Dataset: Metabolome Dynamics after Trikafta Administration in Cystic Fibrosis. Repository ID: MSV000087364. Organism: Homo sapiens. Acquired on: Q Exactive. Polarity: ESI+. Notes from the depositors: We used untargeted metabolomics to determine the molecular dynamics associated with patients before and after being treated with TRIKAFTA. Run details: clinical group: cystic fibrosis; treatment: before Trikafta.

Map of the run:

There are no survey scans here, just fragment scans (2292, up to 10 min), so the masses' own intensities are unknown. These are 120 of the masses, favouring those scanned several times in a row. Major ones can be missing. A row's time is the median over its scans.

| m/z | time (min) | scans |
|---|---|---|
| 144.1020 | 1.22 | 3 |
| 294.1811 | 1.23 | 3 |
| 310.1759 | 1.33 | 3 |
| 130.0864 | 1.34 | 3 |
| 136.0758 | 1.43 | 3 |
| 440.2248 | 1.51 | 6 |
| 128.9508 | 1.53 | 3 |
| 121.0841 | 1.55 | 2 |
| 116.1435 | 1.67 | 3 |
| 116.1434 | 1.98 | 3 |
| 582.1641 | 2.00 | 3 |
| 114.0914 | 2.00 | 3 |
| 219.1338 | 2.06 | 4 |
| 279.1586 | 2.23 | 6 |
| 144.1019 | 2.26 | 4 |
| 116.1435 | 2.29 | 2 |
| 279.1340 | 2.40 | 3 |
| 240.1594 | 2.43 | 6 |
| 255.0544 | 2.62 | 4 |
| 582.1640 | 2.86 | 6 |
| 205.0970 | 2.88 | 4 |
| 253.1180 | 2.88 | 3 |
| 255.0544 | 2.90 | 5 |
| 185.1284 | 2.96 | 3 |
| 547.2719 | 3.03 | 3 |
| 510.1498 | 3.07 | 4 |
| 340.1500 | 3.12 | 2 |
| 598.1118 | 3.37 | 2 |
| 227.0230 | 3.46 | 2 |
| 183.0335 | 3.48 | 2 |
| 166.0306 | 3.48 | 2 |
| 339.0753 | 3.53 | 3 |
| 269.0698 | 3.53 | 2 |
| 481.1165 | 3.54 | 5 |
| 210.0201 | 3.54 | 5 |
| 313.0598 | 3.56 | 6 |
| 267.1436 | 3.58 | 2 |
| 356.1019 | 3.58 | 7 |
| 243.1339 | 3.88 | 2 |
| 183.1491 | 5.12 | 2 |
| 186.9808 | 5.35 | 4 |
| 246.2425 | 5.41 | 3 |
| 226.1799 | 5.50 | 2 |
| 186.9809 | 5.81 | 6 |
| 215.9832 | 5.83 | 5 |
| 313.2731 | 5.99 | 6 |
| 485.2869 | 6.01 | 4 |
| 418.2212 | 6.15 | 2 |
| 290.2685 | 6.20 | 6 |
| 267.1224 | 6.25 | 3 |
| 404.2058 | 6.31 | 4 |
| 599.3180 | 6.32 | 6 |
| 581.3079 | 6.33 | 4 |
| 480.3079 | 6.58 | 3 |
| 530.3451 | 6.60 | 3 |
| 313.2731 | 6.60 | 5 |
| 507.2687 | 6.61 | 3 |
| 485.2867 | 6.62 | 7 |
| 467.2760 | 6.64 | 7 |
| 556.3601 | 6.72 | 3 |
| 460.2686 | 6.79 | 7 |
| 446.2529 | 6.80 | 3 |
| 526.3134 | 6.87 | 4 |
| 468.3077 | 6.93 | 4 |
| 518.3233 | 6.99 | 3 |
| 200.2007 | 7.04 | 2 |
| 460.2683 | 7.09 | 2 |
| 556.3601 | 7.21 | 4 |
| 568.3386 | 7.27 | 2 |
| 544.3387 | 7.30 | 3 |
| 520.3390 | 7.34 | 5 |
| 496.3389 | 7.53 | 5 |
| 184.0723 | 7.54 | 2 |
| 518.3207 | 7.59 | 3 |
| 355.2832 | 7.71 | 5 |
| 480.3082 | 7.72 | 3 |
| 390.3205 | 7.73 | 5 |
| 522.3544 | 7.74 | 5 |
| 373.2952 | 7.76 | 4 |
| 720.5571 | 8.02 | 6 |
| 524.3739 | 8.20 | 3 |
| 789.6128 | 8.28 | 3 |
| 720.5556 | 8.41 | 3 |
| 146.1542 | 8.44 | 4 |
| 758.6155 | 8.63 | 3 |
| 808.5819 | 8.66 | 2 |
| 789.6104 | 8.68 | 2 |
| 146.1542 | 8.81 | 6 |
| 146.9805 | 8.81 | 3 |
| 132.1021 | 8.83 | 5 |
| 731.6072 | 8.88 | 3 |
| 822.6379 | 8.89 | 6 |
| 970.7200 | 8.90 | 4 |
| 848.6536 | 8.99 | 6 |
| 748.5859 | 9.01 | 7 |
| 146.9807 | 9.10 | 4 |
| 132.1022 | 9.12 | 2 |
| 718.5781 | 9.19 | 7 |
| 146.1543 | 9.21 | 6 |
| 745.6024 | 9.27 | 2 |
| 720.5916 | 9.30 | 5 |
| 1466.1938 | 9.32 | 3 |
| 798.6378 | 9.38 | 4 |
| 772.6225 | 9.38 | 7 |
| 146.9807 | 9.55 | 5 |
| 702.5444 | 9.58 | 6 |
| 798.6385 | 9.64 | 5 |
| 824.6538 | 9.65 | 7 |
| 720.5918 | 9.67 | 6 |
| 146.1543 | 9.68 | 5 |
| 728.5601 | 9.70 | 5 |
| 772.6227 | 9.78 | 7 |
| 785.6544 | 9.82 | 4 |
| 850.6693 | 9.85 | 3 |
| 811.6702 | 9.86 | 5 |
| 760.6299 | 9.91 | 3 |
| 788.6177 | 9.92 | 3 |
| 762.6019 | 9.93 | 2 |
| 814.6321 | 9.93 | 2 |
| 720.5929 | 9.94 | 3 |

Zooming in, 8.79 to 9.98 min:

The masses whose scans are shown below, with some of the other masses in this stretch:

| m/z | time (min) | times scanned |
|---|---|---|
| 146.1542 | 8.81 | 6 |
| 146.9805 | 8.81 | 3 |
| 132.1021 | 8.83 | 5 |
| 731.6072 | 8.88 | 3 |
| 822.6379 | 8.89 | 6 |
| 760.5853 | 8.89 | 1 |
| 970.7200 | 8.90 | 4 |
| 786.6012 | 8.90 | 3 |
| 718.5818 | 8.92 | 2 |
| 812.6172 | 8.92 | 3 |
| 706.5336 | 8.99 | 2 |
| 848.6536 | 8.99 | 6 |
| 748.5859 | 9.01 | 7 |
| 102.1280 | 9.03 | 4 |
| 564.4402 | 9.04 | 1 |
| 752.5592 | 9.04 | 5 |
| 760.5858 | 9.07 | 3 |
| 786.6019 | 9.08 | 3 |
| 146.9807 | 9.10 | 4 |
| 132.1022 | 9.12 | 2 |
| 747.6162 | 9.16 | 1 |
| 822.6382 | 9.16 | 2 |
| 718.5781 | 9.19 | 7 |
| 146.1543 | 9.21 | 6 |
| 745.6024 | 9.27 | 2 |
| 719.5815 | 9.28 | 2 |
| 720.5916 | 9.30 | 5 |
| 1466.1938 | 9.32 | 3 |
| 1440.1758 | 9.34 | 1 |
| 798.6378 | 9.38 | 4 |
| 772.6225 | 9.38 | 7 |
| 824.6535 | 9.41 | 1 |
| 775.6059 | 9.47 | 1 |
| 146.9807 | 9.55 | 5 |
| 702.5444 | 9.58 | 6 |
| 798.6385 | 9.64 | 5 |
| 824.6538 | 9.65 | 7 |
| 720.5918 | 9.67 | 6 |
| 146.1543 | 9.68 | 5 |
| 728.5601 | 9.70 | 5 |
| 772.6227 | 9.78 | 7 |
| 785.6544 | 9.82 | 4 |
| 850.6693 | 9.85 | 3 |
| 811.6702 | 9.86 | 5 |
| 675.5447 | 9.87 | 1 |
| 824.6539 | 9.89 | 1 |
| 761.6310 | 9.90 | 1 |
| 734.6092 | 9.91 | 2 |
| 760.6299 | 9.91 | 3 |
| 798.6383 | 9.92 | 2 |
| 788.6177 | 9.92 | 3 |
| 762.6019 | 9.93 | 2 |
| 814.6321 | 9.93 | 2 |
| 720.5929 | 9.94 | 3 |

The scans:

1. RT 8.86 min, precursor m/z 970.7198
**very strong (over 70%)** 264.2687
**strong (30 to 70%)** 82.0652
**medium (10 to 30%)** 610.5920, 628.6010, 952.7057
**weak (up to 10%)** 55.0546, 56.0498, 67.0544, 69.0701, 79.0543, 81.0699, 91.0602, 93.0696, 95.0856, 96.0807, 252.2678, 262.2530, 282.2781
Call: Likely formula C54H99NO13 ([M+H]+, ion C54H100NO13+). Confidence 0.94. Class: Sphingolipids.
Peak assignments: 55.0546 C4H7+ | 56.0498 C3H6N+ | 67.0544 C5H7+ | 69.0701 C5H9+ | 79.0543 C6H7+ | 81.0699 C6H9+ | 82.0652 C5H8N+ | 93.0696 C7H9+ | 95.0856 C7H11+ | 96.0807 C6H10N+ | 252.2678 C17H34N+ | 262.2530 C18H32N+ | 264.2687 C18H34N+ | 282.2781 C18H36NO+ | 610.5920 C42H76NO+ | 628.6010 C42H78NO2+ | 952.7057 C54H98NO12+ (H2O lost)

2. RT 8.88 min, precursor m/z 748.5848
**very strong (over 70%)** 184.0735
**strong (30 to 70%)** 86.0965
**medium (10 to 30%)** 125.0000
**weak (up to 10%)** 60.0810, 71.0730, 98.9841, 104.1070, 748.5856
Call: Lipid: PC 33:0 (C41H82NO8P, [M+H]+).
Peak assignments: 60.0810 C3H10N+ | 86.0965 C5H12N+ | 125.0000 C2H6O4P+ | 184.0735 C5H15NO4P+ | 748.5856 C41H83NO8P+ (precursor)

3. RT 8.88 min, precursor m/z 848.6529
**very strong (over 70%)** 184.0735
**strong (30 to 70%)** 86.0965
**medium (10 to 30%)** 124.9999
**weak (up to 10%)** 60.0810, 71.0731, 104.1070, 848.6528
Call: ether phosphatidylcholine; PC O-42:6; C50H90NO7P; [M+H]+.
Peak assignments: 60.0810 C3H10N+ | 86.0965 C5H12N+ | 124.9999 C2H6O4P+ | 184.0735 C5H15NO4P+ | 848.6528 C50H91NO7P+ (precursor)

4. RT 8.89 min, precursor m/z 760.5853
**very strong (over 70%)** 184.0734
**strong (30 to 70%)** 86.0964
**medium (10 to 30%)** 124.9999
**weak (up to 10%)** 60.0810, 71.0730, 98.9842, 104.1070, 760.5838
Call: Lipid: PC 34:1 (C42H82NO8P, [M+H]+). Only the total of carbons and double bonds is known.
Peak assignments: 60.0810 C3H10N+ | 86.0964 C5H12N+ | 124.9999 C2H6O4P+ | 184.0734 C5H15NO4P+ | 760.5838 C42H83NO8P+ (precursor)

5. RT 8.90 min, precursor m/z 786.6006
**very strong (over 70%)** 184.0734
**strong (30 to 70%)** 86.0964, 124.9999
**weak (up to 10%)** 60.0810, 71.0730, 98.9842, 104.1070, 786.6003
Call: Level 3: PC 36:2 | C44H84NO8P | [M+H]+. Sum composition; the individual chains are not resolved.
Peak assignments: 60.0810 C3H10N+ | 86.0964 C5H12N+ | 98.9842 H4O4P+ | 124.9999 C2H6O4P+ | 184.0734 C5H15NO4P+ | 786.6003 C44H85NO8P+ (precursor)

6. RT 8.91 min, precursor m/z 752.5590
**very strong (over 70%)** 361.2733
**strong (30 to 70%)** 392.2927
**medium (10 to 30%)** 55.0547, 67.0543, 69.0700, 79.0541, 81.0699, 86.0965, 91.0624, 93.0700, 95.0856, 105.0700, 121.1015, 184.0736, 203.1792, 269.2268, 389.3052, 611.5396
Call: Composition C43H79NO7P+; not identified further. Confidence 0.99. Class: Glycerophospholipids.
Peak assignments: 55.0547 C4H7+ | 67.0543 C5H7+ | 69.0700 C5H9+ | 79.0541 C6H7+ | 81.0699 C6H9+ | 86.0965 C5H12N+ | 93.0700 C7H9+ | 95.0856 C7H11+ | 105.0700 C8H9+ | 121.1015 C9H13+ | 184.0736 C5H15NO4P+ | 203.1792 C15H23+ | 269.2268 C20H29+ | 361.2733 C23H37O3+ | 389.3052 C25H41O3+ | 611.5396 C41H71O3+

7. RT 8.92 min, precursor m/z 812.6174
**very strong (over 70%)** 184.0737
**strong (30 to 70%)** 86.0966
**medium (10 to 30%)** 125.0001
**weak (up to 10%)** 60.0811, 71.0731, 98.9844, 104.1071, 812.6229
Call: Lipid: PC 38:3 (C46H86NO8P, [M+H]+). Only the total of carbons and double bonds is known.
Peak assignments: 60.0811 C3H10N+ | 86.0966 C5H12N+ | 125.0001 C2H6O4P+ | 184.0737 C5H15NO4P+ | 812.6229 C46H87NO8P+ (precursor)

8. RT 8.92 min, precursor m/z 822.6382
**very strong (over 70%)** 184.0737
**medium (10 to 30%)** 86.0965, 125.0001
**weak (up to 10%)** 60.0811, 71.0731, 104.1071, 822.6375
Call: ether phosphatidylcholine; PC O-40:5; C48H88NO7P; [M+H]+.
Peak assignments: 60.0811 C3H10N+ | 86.0965 C5H12N+ | 125.0001 C2H6O4P+ | 184.0737 C5H15NO4P+ | 822.6375 C48H89NO7P+ (precursor)

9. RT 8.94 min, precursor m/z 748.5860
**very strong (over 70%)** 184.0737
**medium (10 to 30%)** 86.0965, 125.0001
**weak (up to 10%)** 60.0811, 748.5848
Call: phosphatidylcholine; PC 33:0; C41H82NO8P; [M+H]+.
Peak assignments: 60.0811 C3H10N+ | 86.0965 C5H12N+ | 125.0001 C2H6O4P+ | 184.0737 C5H15NO4P+ | 748.5848 C41H83NO8P+ (precursor)

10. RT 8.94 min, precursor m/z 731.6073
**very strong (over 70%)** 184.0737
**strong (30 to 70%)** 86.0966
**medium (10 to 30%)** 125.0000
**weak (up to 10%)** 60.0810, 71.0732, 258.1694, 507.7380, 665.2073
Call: Lipid: SM 36:1;O2 (C41H83N2O6P, [M+H]+).
Peak assignments: 60.0810 C3H10N+ | 86.0966 C5H12N+ | 125.0000 C2H6O4P+ | 184.0737 C5H15NO4P+

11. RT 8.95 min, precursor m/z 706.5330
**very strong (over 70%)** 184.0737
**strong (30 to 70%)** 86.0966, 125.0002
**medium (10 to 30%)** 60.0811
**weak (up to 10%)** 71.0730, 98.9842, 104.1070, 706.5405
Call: Likely formula C38H76NO8P ([M+H]+, ion C38H77NO8P+). Confidence 0.98. Class: Glycerophospholipids.
Peak assignments: 60.0811 C3H10N+ | 86.0966 C5H12N+ | 125.0002 C2H6O4P+ | 184.0737 C5H15NO4P+ | 706.5405 C38H77NO8P+ (precursor)

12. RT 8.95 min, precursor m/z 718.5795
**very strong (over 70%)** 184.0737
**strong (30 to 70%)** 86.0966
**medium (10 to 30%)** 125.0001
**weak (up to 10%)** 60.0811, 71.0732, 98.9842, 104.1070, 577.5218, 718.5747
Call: Likely formula C40H80NO7P ([M+H]+, ion C40H81NO7P+). Confidence 0.98. Class: Glycerophospholipids.
Peak assignments: 60.0811 C3H10N+ | 86.0966 C5H12N+ | 125.0001 C2H6O4P+ | 184.0737 C5H15NO4P+ | 577.5218 C37H69O4+ | 718.5747 C40H81NO7P+ (precursor)

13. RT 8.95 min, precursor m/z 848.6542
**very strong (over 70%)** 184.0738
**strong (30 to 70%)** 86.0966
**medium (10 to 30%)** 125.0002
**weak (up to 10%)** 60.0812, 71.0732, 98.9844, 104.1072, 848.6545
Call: [M+H]+ of PC O-42:6, C50H90NO7P (rule-based lipid annotation). Sum composition; the individual chains are not resolved.
Peak assignments: 60.0812 C3H10N+ | 86.0966 C5H12N+ | 125.0002 C2H6O4P+ | 184.0738 C5H15NO4P+ | 848.6545 C50H91NO7P+ (precursor)

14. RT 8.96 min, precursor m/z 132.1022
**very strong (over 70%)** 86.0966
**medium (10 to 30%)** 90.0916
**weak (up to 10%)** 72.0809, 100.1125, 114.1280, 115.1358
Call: Likely formula C6H13NO2 ([M+H]+, ion C6H14NO2+). Confidence 1.00. Class: Carboxylic acids and derivatives.
Chance of each structure for C6H13NO2 [M+H]+: Leucine, CC(C)CC(N)C(=O)O, p=0.34 | Isoleucine, CCC(C)C(N)C(=O)O, p=0.15 | none of these, p=0.51
Peak assignments: 72.0809 C4H10N+ (C2H4O2 lost) | 86.0966 C5H12N+ (CH2O2 lost) | 90.0916 C4H12NO+ (C2H2O lost)

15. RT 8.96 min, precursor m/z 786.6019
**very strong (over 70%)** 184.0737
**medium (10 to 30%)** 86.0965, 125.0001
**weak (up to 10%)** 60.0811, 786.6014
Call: PC 36:2, C44H84NO8P, [M+H]+; phosphatidylcholine by its class-specific fragments. Sum composition; the individual chains are not resolved.
Peak assignments: 60.0811 C3H10N+ | 86.0965 C5H12N+ | 125.0001 C2H6O4P+ | 184.0737 C5H15NO4P+ | 786.6014 C44H85NO8P+ (precursor)

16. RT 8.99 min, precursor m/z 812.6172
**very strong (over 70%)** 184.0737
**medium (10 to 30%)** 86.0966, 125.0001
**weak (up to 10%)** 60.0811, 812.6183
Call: Level 3: PC 38:3 | C46H86NO8P | [M+H]+. Only the total of carbons and double bonds is known.
Peak assignments: 60.0811 C3H10N+ | 86.0966 C5H12N+ | 125.0001 C2H6O4P+ | 184.0737 C5H15NO4P+ | 812.6183 C46H87NO8P+ (precursor)

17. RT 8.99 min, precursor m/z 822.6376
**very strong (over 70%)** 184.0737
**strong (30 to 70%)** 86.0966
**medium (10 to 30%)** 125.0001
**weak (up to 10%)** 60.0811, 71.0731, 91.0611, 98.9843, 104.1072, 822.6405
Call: Lipid: PC O-40:5 (C48H88NO7P, [M+H]+).
Peak assignments: 60.0811 C3H10N+ | 86.0966 C5H12N+ | 125.0001 C2H6O4P+ | 184.0737 C5H15NO4P+ | 822.6405 C48H89NO7P+ (precursor)

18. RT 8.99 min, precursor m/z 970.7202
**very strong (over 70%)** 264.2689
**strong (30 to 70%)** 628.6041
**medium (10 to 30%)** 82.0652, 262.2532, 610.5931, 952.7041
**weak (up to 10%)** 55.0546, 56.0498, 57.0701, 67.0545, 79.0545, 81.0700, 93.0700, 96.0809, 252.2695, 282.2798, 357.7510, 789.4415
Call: Likely formula C54H99NO13 ([M+H]+, ion C54H100NO13+). Confidence 0.95. Class: Sphingolipids.
Peak assignments: 55.0546 C4H7+ | 67.0545 C5H7+ | 81.0700 C6H9+ | 82.0652 C5H8N+ | 93.0700 C7H9+ | 96.0809 C6H10N+ | 252.2695 C17H34N+ | 262.2532 C18H32N+ | 264.2689 C18H34N+ | 282.2798 C18H36NO+ | 610.5931 C42H76NO+ | 628.6041 C42H78NO2+ | 952.7041 C54H98NO12+ (H2O lost)

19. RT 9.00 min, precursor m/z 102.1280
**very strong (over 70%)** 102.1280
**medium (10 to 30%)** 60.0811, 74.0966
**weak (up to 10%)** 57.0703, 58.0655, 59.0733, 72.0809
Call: Composition C6H16N+; not identified further. Confidence 1.00. Class: Organonitrogen compounds.
Peak assignments: 57.0703 C4H9+ (C2H7N lost) | 58.0655 C3H8N+ (C3H8 lost) | 60.0811 C3H10N+ (C3H6 lost) | 72.0809 C4H10N+ (C2H6 lost) | 74.0966 C4H12N+ (C2H4 lost) | 102.1280 C6H16N+ (precursor)

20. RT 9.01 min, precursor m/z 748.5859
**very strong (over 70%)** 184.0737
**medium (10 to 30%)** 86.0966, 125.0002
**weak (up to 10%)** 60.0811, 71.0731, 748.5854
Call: Level 3: PC 33:0 | C41H82NO8P | [M+H]+. Sum composition; the individual chains are not resolved.
Peak assignments: 60.0811 C3H10N+ | 86.0966 C5H12N+ | 125.0002 C2H6O4P+ | 184.0737 C5H15NO4P+ | 748.5854 C41H83NO8P+ (precursor)

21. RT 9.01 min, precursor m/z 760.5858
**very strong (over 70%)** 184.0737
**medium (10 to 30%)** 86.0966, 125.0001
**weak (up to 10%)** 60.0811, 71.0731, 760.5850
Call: Fragments are those of a phosphatidylcholine. Mass fits PC 34:1, C42H82NO8P, as [M+H]+. Sum composition; the individual chains are not resolved.
Peak assignments: 60.0811 C3H10N+ | 86.0966 C5H12N+ | 125.0001 C2H6O4P+ | 184.0737 C5H15NO4P+ | 760.5850 C42H83NO8P+ (precursor)

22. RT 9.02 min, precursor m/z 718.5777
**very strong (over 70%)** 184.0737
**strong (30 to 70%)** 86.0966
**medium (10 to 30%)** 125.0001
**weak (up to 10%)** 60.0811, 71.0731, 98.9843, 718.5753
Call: ether phosphatidylcholine; PC O-32:1; C40H80NO7P; [M+H]+. Sum composition; the individual chains are not resolved.
Peak assignments: 60.0811 C3H10N+ | 86.0966 C5H12N+ | 125.0001 C2H6O4P+ | 184.0737 C5H15NO4P+ | 718.5753 C40H81NO7P+ (precursor)

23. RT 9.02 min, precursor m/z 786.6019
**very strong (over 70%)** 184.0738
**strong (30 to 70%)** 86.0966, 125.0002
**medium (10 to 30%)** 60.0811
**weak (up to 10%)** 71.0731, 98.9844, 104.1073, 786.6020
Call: PC 36:2, C44H84NO8P, [M+H]+; phosphatidylcholine by its class-specific fragments.
Peak assignments: 60.0811 C3H10N+ | 86.0966 C5H12N+ | 98.9844 H4O4P+ | 125.0002 C2H6O4P+ | 184.0738 C5H15NO4P+ | 786.6020 C44H85NO8P+ (precursor)

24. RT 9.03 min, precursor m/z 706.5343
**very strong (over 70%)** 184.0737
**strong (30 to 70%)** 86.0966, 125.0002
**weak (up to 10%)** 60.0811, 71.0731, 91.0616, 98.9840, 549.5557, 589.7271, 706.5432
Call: Fragments are those of a phosphatidylcholine. Mass fits PC 30:0, C38H76NO8P, as [M+H]+.
Peak assignments: 60.0811 C3H10N+ | 86.0966 C5H12N+ | 125.0002 C2H6O4P+ | 184.0737 C5H15NO4P+ | 706.5432 C38H77NO8P+ (precursor)

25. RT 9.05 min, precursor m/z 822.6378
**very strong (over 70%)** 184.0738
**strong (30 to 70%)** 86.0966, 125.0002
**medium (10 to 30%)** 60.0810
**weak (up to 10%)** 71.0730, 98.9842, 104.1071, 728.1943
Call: ether phosphatidylcholine; PC O-40:5; C48H88NO7P; [M+H]+.
Peak assignments: 60.0810 C3H10N+ | 86.0966 C5H12N+ | 98.9842 H4O4P+ | 125.0002 C2H6O4P+ | 184.0738 C5H15NO4P+

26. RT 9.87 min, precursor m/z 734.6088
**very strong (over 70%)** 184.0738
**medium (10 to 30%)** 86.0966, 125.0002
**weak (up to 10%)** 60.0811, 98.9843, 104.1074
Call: Lipid: PC O-33:0 (C41H84NO7P, [M+H]+).
Peak assignments: 60.0811 C3H10N+ | 86.0966 C5H12N+ | 125.0002 C2H6O4P+ | 184.0738 C5H15NO4P+

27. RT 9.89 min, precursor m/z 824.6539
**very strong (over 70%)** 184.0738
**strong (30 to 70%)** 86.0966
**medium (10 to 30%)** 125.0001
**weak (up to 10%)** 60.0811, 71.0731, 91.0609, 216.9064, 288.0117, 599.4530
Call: ether phosphatidylcholine; PC O-40:4; C48H90NO7P; [M+H]+. Sum composition; the individual chains are not resolved.
Peak assignments: 60.0811 C3H10N+ | 86.0966 C5H12N+ | 125.0001 C2H6O4P+ | 184.0738 C5H15NO4P+

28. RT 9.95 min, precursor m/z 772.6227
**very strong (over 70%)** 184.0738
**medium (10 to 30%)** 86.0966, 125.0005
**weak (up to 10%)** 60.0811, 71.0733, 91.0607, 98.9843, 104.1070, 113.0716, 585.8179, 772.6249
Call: Level 3: PC O-36:2 | C44H86NO7P | [M+H]+.
Peak assignments: 60.0811 C3H10N+ | 86.0966 C5H12N+ | 125.0005 C2H6O4P+ | 184.0738 C5H15NO4P+ | 772.6249 C44H87NO7P+ (precursor)

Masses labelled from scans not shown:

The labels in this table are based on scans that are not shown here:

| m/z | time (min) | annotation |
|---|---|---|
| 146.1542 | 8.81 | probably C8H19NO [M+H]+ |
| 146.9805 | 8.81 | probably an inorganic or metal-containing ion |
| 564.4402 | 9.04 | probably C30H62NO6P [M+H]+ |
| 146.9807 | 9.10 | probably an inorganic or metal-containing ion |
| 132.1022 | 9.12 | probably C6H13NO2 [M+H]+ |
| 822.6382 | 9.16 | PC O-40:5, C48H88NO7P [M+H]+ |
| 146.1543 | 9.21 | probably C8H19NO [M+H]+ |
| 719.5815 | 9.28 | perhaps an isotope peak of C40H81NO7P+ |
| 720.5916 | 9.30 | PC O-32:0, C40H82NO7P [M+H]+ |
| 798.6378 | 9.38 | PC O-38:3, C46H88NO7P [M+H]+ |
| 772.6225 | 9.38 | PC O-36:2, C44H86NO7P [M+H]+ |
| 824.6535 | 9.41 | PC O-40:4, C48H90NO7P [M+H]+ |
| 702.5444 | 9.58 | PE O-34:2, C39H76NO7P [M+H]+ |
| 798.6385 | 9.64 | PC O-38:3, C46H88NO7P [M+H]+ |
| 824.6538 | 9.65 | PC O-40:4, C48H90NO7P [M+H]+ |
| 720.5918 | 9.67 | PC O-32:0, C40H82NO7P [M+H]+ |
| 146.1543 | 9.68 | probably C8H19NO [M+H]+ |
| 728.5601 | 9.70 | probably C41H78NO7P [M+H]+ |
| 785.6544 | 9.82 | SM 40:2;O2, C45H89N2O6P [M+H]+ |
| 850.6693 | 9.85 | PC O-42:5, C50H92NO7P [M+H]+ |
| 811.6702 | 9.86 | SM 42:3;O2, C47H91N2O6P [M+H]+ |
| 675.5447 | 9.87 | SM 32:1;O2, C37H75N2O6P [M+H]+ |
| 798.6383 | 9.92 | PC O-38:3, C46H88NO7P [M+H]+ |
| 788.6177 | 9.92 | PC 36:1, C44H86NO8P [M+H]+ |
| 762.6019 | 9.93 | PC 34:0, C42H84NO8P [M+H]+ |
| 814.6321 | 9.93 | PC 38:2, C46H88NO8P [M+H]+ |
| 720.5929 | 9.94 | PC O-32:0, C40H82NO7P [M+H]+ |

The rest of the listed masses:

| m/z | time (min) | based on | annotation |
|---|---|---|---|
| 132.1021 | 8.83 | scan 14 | probably C6H13NO2 [M+H]+ |
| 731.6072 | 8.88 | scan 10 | SM 36:1;O2, C41H83N2O6P [M+H]+ |
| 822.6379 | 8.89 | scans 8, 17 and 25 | PC O-40:5, C48H88NO7P [M+H]+ |
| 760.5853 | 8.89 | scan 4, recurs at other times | PC 34:1, C42H82NO8P [M+H]+ (perhaps background, or a peak's tail) |
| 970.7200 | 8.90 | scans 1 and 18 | probably C54H99NO13 [M+H]+ |
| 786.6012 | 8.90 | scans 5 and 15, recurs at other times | PC 36:2, C44H84NO8P [M+H]+ (perhaps background, or a peak's tail) |
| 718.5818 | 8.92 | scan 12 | probably C40H80NO7P [M+H]+ |
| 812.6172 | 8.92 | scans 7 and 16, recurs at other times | PC 38:3, C46H86NO8P [M+H]+ (perhaps background, or a peak's tail) |
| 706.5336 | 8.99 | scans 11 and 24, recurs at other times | PC 30:0, C38H76NO8P [M+H]+ (perhaps background, or a peak's tail) |
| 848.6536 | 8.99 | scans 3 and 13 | PC O-42:6, C50H90NO7P [M+H]+ |
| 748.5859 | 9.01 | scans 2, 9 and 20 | PC 33:0, C41H82NO8P [M+H]+ |
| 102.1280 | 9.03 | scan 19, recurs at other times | C6H16N+ (perhaps background, or a peak's tail) |
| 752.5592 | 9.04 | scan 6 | C43H79NO7P+ |
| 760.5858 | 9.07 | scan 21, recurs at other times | PC 34:1, C42H82NO8P [M+H]+ (perhaps background, or a peak's tail) |
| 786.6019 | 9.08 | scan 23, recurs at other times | PC 36:2, C44H84NO8P [M+H]+ (perhaps background, or a peak's tail) |
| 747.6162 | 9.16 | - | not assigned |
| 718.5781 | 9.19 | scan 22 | PC O-32:1, C40H80NO7P [M+H]+ |
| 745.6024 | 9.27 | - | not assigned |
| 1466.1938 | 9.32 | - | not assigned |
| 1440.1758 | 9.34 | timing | probably [2M+H]+ of the molecule that gives 720.5916 (PC O-32:0) |
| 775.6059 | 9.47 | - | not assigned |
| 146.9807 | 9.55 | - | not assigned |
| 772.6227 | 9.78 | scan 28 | PC O-36:2, C44H86NO7P [M+H]+ |
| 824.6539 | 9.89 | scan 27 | PC O-40:4, C48H90NO7P [M+H]+ |
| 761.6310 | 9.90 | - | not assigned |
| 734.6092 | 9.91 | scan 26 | PC O-33:0, C41H84NO7P [M+H]+ |
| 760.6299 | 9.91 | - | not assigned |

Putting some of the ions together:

- At 9.30 min, 2 masses probably come from one molecule, PC O-32:0 (C40H82NO7P): 720.5916 [M+H]+ and 1440.1758 [2M+H]+.